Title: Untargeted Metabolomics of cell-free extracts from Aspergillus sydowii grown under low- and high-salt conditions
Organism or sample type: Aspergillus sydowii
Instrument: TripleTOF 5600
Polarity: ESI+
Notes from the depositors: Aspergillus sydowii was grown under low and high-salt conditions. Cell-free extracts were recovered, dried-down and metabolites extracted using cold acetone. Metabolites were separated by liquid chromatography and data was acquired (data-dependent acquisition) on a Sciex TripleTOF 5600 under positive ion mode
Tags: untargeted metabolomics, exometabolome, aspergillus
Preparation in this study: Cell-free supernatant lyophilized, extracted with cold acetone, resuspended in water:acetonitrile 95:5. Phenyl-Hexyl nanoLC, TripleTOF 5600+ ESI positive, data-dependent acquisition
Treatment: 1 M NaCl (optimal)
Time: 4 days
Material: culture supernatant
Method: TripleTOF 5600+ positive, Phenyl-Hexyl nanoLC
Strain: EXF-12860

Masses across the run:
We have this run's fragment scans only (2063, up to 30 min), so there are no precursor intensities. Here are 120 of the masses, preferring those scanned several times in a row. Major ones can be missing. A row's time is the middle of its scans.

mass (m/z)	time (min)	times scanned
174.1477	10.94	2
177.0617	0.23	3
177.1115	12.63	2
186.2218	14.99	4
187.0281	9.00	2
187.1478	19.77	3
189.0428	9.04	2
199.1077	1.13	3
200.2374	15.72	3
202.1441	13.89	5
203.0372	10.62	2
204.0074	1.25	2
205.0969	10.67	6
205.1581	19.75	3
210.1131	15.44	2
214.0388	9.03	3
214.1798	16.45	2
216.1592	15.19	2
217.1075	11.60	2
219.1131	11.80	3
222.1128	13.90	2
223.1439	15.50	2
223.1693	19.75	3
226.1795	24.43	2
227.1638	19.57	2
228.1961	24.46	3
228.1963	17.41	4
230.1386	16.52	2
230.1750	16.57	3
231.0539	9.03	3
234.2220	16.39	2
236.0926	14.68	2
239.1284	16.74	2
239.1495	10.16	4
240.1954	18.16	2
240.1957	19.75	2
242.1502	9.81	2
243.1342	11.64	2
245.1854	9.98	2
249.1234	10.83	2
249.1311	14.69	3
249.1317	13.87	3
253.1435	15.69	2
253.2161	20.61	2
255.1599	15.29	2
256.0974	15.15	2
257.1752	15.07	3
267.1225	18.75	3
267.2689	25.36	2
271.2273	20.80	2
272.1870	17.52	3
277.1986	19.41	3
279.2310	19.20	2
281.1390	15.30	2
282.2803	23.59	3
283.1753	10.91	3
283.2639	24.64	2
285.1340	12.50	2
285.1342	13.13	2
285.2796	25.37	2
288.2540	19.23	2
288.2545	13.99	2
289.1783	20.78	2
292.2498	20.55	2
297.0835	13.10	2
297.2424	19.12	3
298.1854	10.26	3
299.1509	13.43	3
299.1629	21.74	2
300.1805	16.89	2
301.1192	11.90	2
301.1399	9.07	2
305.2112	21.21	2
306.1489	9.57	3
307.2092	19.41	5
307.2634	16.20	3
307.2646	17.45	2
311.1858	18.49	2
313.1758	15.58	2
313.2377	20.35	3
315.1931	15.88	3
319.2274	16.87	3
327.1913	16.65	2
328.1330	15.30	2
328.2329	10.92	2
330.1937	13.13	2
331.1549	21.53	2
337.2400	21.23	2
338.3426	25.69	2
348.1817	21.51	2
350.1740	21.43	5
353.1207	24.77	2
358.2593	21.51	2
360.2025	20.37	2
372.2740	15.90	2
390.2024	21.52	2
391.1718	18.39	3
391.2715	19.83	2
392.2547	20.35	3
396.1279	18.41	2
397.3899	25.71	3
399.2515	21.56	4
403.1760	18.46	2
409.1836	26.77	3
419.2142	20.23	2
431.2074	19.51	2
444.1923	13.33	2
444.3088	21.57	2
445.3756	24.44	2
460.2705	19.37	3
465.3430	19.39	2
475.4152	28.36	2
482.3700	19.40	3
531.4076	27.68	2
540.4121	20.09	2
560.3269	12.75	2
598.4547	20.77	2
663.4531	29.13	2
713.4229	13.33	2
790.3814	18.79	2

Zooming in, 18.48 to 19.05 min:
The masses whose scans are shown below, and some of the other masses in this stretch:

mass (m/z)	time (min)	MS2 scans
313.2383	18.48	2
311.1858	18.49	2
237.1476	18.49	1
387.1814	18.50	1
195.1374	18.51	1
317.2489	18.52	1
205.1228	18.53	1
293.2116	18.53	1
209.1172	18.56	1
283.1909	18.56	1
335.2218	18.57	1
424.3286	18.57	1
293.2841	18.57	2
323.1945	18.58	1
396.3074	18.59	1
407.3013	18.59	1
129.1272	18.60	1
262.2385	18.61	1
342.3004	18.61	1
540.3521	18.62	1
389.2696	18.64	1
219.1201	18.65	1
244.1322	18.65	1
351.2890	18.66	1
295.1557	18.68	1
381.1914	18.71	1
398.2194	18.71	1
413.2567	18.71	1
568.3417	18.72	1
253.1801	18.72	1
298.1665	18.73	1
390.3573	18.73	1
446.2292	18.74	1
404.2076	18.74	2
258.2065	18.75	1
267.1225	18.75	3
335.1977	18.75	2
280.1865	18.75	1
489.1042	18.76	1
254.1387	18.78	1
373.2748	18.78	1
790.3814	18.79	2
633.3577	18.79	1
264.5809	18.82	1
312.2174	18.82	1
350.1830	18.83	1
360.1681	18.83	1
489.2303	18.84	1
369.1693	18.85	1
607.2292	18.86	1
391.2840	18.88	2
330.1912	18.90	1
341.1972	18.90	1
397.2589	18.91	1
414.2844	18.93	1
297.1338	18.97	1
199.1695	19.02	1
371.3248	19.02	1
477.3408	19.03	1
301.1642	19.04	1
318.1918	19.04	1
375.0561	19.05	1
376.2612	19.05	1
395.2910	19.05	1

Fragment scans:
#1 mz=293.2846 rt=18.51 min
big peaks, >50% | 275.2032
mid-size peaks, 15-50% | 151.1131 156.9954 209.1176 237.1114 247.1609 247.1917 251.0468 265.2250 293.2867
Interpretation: The ion is C20H37O+. A better scan would help confirm this.

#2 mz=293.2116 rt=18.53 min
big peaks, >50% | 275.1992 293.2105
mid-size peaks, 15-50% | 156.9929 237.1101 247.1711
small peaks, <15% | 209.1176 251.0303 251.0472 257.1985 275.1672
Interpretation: Likely formula C18H28O3 ([M+H]+, ion C18H29O3+). (p = 0.83).
Peak assignments: 209.1176 = C12H17O3+ loss of C6H12 | 247.1711 = C16H23O2+ loss of C2H6O | 275.1992 = C18H27O2+ loss of H2O | 293.2105 = C18H29O3+ (precursor)

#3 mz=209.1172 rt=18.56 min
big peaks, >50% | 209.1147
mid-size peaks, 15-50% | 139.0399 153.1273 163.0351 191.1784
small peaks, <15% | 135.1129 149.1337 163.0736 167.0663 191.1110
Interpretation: Likely formula C12H16O3 ([M+H]+, ion C12H17O3+).

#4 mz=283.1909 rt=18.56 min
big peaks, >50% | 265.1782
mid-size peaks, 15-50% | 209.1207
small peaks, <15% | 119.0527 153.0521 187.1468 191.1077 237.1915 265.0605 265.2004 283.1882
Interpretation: Ion formula probably C16H27O4+. (p = 0.60).
Peak assignments: 265.1782 = C16H25O3+ loss of H2O | 283.1882 = C16H27O4+ (precursor)
Chance of each structure for C16H26O4 [M+H]+: Nocapyrone C, COc1oc(CCCCC(C)C(C)O)c(C)c(=O)c1C, p=5% | Nocapyrone Q, CCc1c(CCCCC(C)(C)O)oc(OC)c(C)c1=O, p=5% | CC(C)(C)c1cc(C(O)CO)c(O)c(C(C)(C)C)c1O (in silico), p=3% | not listed, p=87%

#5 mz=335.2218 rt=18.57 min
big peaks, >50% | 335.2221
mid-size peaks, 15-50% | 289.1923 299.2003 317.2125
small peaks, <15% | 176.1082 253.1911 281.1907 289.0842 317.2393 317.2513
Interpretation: Likely formula C20H30O4 ([M+H]+, ion C20H31O4+). (p = 0.80).
Peak assignments: 281.1907 = C20H25O+ loss of 3 H2O | 299.2003 = C20H27O2+ loss of 2 H2O | 317.2125 = C20H29O3+ loss of H2O | 335.2221 = C20H31O4+ (precursor)

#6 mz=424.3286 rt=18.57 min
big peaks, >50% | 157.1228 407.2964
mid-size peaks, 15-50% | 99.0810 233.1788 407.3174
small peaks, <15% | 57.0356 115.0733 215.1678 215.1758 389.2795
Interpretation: Likely formula C21H42O7 ([M+NH4]+, ion C21H46NO7+). (p = 0.89).
Peak assignments: 99.0810 = C6H11O+ | 157.1228 = C9H17O2+
Chance of each structure for C21H42O7 [M+NH4]+: C=CCOCC(C)OCC(C)OCC(C)OCC(C)OCC(C)OCC(C)O, p=48% | 1,5,9,13,17,21,25-heptaoxacyclooctacosane, C1COCCCOCCCOCCCOCCCOCCCOCCCOC1, p=3% | not listed, p=49%

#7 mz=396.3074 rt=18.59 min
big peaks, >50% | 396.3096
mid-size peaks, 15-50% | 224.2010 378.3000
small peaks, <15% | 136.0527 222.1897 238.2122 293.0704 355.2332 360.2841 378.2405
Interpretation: No confident formula. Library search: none.

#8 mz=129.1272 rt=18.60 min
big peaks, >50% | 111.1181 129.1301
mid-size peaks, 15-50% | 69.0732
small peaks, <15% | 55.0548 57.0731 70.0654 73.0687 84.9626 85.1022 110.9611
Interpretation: Fragments with one fitting formula: 111.1181 C8H15+, 85.1022 C6H13+, 70.0654 C4H8N+, 55.0548 C4H7+. No confident formula. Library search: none.

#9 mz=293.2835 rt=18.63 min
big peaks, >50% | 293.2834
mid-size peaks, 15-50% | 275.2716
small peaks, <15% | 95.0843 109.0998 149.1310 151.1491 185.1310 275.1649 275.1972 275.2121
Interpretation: The ion is C20H37O+.

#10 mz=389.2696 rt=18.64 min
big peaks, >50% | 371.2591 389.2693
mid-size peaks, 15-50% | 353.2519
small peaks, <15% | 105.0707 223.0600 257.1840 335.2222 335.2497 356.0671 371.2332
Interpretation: Likely formula C24H36O4 ([M+H]+, ion C24H37O4+).

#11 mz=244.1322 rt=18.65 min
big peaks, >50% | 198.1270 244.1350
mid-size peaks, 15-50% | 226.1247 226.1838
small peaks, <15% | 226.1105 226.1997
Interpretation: Precursor loses CH2O2 to 198.1270. Ranked ion formulas (unconfirmed): C15H18NO2+, score 0.92. If right, neutral C15H17NO2, [M+H]+. Under C15H18NO2+: assigned ions: 226.1247 C15H16NO+, 198.1270 C14H16N+. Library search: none.

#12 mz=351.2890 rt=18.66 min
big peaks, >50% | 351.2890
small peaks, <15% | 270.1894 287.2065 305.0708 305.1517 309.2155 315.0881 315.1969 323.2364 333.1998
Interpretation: No confident formula. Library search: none.

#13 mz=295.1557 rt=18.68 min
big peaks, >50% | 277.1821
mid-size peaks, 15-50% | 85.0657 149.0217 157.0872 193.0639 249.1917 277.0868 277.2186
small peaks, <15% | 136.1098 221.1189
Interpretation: Fragments with one fitting formula: 85.0657 C5H9O+. No confident formula. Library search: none.

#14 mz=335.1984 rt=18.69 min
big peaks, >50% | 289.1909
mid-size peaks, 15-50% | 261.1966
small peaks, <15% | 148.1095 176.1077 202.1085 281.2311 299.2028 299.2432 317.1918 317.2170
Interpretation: Ion formula probably C18H27N2O4+. (p = 0.53).
Peak assignments: 176.1077 = C11H14NO+ | 202.1085 = C9H16NO4+ | 261.1966 = C16H25N2O+ loss of C2H2O3 | 289.1909 = C17H25N2O2+ loss of CH2O2

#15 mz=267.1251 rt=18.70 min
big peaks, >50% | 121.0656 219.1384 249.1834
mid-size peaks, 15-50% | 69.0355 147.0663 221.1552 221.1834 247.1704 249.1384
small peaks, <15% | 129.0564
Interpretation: Ion formula probably C14H19O5+. A better scan would help confirm this.

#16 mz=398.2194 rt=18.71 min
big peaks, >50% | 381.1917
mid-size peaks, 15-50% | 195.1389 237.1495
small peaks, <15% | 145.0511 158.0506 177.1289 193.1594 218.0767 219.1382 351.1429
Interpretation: Ion formula probably C20H32NO7+. (p = 0.58).
Peak assignments: 145.0511 = C6H9O4+ | 177.1289 = C12H17O+ | 193.1594 = C13H21O+ | 195.1389 = C12H19O2+ | 219.1382 = C14H19O2+ | 237.1495 = C14H21O3+ | 381.1917 = C20H29O7+ loss of NH3

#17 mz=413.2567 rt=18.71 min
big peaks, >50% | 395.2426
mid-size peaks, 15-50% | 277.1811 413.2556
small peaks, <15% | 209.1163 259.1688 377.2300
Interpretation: Ranked ion formulas (unconfirmed): C23H33N4O3+, score 0.09. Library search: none.

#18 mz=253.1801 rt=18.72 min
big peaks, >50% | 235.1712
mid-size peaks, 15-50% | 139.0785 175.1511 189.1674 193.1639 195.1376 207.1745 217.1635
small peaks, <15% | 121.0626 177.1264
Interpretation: Ion formula probably C15H25O3+. A better scan would help confirm this. (p = 0.78).
Peak assignments: 177.1264 = C12H17O+ loss of C3H8O2 | 195.1376 = C12H19O2+ loss of C3H6O | 207.1745 = C14H23O+ loss of CH2O2 | 235.1712 = C15H23O2+ loss of H2O

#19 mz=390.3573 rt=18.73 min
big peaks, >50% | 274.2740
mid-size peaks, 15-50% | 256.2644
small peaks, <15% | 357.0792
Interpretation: Ranked ion formulas (unconfirmed): C22H48NO4+, score 0.28. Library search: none.

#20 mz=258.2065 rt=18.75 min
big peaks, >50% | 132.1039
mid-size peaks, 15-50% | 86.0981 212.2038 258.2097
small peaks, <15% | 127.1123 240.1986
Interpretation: Ion formula probably C14H28NO3+. A better scan would help confirm this. Some main peaks are unassigned, so the spectrum may be mixed.

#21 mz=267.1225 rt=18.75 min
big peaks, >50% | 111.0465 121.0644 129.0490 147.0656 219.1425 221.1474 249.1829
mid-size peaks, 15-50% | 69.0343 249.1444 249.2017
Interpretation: Precursor loses C6H10O4 to 121.0644. No confident formula. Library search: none.

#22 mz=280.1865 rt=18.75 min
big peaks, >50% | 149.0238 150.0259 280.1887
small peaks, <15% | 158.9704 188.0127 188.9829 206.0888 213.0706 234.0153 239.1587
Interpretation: The ion is C14H27NNaO3+. This ion alone may not settle the call.

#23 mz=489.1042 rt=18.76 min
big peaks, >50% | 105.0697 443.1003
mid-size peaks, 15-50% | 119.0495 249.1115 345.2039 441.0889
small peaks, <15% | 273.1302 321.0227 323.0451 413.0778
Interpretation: Precursor loses CH2O2 to 443.1003. Fragments with one fitting formula: 105.0697 C8H9+. No confident formula. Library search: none.

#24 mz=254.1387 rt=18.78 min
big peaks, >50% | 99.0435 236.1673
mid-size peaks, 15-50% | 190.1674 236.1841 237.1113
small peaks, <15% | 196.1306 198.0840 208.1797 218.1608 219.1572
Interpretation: The ion is C13H20NO4+.

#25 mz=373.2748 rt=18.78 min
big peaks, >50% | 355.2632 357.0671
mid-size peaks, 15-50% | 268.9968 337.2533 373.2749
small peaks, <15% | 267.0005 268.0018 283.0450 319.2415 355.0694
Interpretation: [M+H-2H2O]+ of C24H40O5; probably cholic acid, CC(CCC(=O)O)C1CCC2C3C(O)CC4CC(O)CCC4(C)C3CC(O)C12C or a near isomer. (p = 0.74).
Peak assignments: 319.2415 = C24H31+ loss of 3 H2O | 337.2533 = C24H33O+ loss of 2 H2O | 355.2632 = C24H35O2+ loss of H2O | 373.2749 = C24H37O3+ (precursor)
Chance of each structure for C24H40O5 [M+H-2H2O]+: cholic acid, CC(CCC(=O)O)C1CCC2C3C(O)CC4CC(O)CCC4(C)C3CC(O)C12C, p=19% | not listed, p=81%

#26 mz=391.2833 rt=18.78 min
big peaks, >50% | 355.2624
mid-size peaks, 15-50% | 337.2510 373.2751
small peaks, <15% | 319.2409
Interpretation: The ion is C24H39O4+. (p = 1.00).
Peak assignments: 319.2409 = C24H31+ | 337.2510 = C24H33O+ loss of 3 H2O | 355.2624 = C24H35O2+ loss of 2 H2O | 373.2751 = C24H37O3+ loss of H2O

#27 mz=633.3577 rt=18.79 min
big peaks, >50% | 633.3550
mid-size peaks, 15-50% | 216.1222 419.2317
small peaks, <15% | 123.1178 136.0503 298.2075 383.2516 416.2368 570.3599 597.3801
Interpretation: Precursor loses HCl to 597.3801. Fragments with one fitting formula: 123.1178 C9H15+. No confident formula. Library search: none.

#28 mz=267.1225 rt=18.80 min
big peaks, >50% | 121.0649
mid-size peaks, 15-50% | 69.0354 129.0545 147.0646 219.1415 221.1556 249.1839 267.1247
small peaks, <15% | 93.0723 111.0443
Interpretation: Likely formula C14H18O5 ([M+H]+, ion C14H19O5+). A better scan would help confirm this. (p = 0.72).
Peak assignments: 111.0443 = C6H7O2+ | 121.0649 = C8H9O+ | 129.0545 = C6H9O3+ | 147.0646 = C6H11O4+ | 267.1247 = C14H19O5+ (precursor)

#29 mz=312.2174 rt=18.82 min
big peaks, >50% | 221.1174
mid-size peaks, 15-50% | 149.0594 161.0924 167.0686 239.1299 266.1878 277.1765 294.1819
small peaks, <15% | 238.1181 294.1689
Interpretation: Ion formula probably C17H30NO4+.

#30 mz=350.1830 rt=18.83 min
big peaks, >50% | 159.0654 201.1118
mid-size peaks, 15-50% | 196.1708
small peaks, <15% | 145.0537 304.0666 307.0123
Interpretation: Ranked ion formulas (unconfirmed): C15H28NO8+, score 0.09. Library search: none.

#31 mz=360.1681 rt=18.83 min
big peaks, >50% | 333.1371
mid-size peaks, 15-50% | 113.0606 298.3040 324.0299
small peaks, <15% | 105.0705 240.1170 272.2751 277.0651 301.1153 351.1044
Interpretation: Fragments with one fitting formula: 113.0606 C6H9O2+, 105.0705 C8H9+. No confident formula. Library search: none.

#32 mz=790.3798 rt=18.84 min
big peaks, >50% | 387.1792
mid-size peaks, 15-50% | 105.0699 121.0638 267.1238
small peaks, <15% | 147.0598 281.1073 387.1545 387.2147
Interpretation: Likely formula C22H26O6 ([2M+NH4]+, ion C44H56NO12+). This ion alone may not settle the call. (p = 0.77).
Peak assignments: 105.0699 = C8H9+ | 121.0638 = C8H9O+ | 267.1238 = C14H19O5+ | 387.1792 = C22H27O6+ | 387.2147 = C23H31O5+

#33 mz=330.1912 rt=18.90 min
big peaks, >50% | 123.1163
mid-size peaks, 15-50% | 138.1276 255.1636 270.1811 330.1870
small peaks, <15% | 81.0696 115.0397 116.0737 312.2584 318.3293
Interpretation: Fragments with one fitting formula: 138.1276 C9H16N+, 115.0397 C5H7O3+. Ranked ion formulas (unconfirmed): C16H28NO6+, score 0.35. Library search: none.

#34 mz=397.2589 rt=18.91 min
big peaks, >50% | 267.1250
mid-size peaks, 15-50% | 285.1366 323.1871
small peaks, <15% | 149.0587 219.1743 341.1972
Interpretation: [M+H]+ of C22H36O6, probably CC(C)(C)c1cc(CCC(=O)OCC(CO)(CO)CO)cc(C(C)(C)C)c1O. (p = 0.74).
Peak assignments: 149.0587 = C9H9O2+ | 219.1743 = C15H23O+ | 267.1250 = C14H19O5+ | 323.1871 = C18H27O5+ loss of C4H10O | 341.1972 = C18H29O6+ loss of C4H8
Chance of each structure for C22H36O6 [M+H]+: CC(C)(C)c1cc(CCC(=O)OCC(CO)(CO)CO)cc(C(C)(C)C)c1O, p=74% | not listed, p=26%

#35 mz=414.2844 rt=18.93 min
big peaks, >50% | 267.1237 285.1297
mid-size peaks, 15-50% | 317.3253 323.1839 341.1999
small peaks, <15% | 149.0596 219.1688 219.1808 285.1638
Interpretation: Elutes with scan 34, and together they fit one molecule, C22H36O6, as [M+H]+ there and [M+NH4]+ here. So this ion is probably C22H40NO6+.

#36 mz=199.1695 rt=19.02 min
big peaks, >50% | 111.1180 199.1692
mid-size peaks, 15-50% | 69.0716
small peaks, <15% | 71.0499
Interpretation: The ion is C12H23O2+. (p = 0.92).
Peak assignments: 71.0499 = C4H7O+ | 111.1180 = C8H15+ loss of C4H8O2 | 199.1692 = C12H23O2+ (precursor)

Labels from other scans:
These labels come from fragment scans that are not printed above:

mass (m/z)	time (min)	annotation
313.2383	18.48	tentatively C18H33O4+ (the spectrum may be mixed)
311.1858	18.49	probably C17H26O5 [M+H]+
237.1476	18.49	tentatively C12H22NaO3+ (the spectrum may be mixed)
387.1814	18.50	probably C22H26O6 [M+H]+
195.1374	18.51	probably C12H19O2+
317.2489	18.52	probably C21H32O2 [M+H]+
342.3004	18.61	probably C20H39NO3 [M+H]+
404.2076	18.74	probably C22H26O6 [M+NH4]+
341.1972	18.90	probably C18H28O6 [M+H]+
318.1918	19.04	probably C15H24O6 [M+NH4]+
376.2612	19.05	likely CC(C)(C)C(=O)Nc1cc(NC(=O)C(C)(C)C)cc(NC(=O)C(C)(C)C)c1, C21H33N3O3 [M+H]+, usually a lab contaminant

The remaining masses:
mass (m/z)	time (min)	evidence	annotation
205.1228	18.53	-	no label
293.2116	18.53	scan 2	probably C18H28O3 [M+H]+
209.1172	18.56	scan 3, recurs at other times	probably C12H16O3 [M+H]+ (perhaps background, or a peak's tail)
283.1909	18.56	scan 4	tentatively C16H27O4+
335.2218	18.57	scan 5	probably C20H30O4 [M+H]+
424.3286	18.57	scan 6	probably C21H42O7 [M+NH4]+
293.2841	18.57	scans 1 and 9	probably C20H37O+
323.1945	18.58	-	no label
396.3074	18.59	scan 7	no label
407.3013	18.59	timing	probably [M+H]+ of the molecule that gives 424.3286 (C21H42O7)
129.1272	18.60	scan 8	no label
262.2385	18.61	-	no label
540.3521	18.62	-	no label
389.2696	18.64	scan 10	probably C24H36O4 [M+H]+
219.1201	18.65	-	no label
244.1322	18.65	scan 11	no label
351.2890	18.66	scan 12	no label
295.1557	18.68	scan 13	no label
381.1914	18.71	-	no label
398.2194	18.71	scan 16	tentatively C20H32NO7+
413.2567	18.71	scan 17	no label
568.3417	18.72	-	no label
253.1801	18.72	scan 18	tentatively C15H25O3+
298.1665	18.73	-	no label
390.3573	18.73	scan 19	no label
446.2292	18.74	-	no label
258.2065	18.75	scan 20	tentatively C14H28NO3+ (the spectrum may be mixed)
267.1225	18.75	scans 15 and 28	probably C14H18O5 [M+H]+
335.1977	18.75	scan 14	tentatively C18H27N2O4+
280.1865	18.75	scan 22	probably C14H27NNaO3+
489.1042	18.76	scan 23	no label
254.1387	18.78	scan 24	probably C13H20NO4+
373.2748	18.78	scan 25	likely cholic acid or an isomer, C24H40O5 [M+H-2H2O]+
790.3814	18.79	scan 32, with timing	probably [2M+NH4]+ of the molecule that gives 404.2076 (C22H26O6)
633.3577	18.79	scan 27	no label
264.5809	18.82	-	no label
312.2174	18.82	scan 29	tentatively C17H30NO4+
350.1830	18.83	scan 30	no label
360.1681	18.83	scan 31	no label
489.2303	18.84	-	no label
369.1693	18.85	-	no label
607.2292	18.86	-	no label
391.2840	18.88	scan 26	C24H39O4+
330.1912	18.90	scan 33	no label
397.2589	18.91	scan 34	likely CC(C)(C)c1cc(CCC(=O)OCC(CO)(CO)CO)cc(C(C)(C)C)c1O, C22H36O6 [M+H]+, usually a lab contaminant
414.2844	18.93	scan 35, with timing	probably [M+NH4]+ of the molecule that gives 397.2589 (C22H36O6), usually a lab contaminant
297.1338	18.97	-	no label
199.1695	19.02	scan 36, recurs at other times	C12H23O2+ (perhaps background, or a peak's tail)
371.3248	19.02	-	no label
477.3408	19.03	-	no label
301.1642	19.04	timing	probably [M+H]+ of the molecule that gives 318.1918 (C15H24O6)
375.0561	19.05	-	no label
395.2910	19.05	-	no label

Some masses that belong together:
- At 18.57 min, 2 masses probably come from one molecule, C21H42O7: 424.3286 [M+NH4]+ and 407.3013 [M+H]+.
- At 18.74 min, 2 masses probably come from one molecule, C22H26O6: 404.2076 [M+NH4]+ and 790.3814 [2M+NH4]+.
- At 18.91 min, 2 masses probably come from one molecule, likely CC(C)(C)c1cc(CCC(=O)OCC(CO)(CO)CO)cc(C(C)(C)C)c1O (C22H36O6), usually a lab contaminant: 397.2589 [M+H]+ and 414.2844 [M+NH4]+.
- At 19.04 min, 2 masses probably come from one molecule, C15H24O6: 318.1918 [M+NH4]+ and 301.1642 [M+H]+.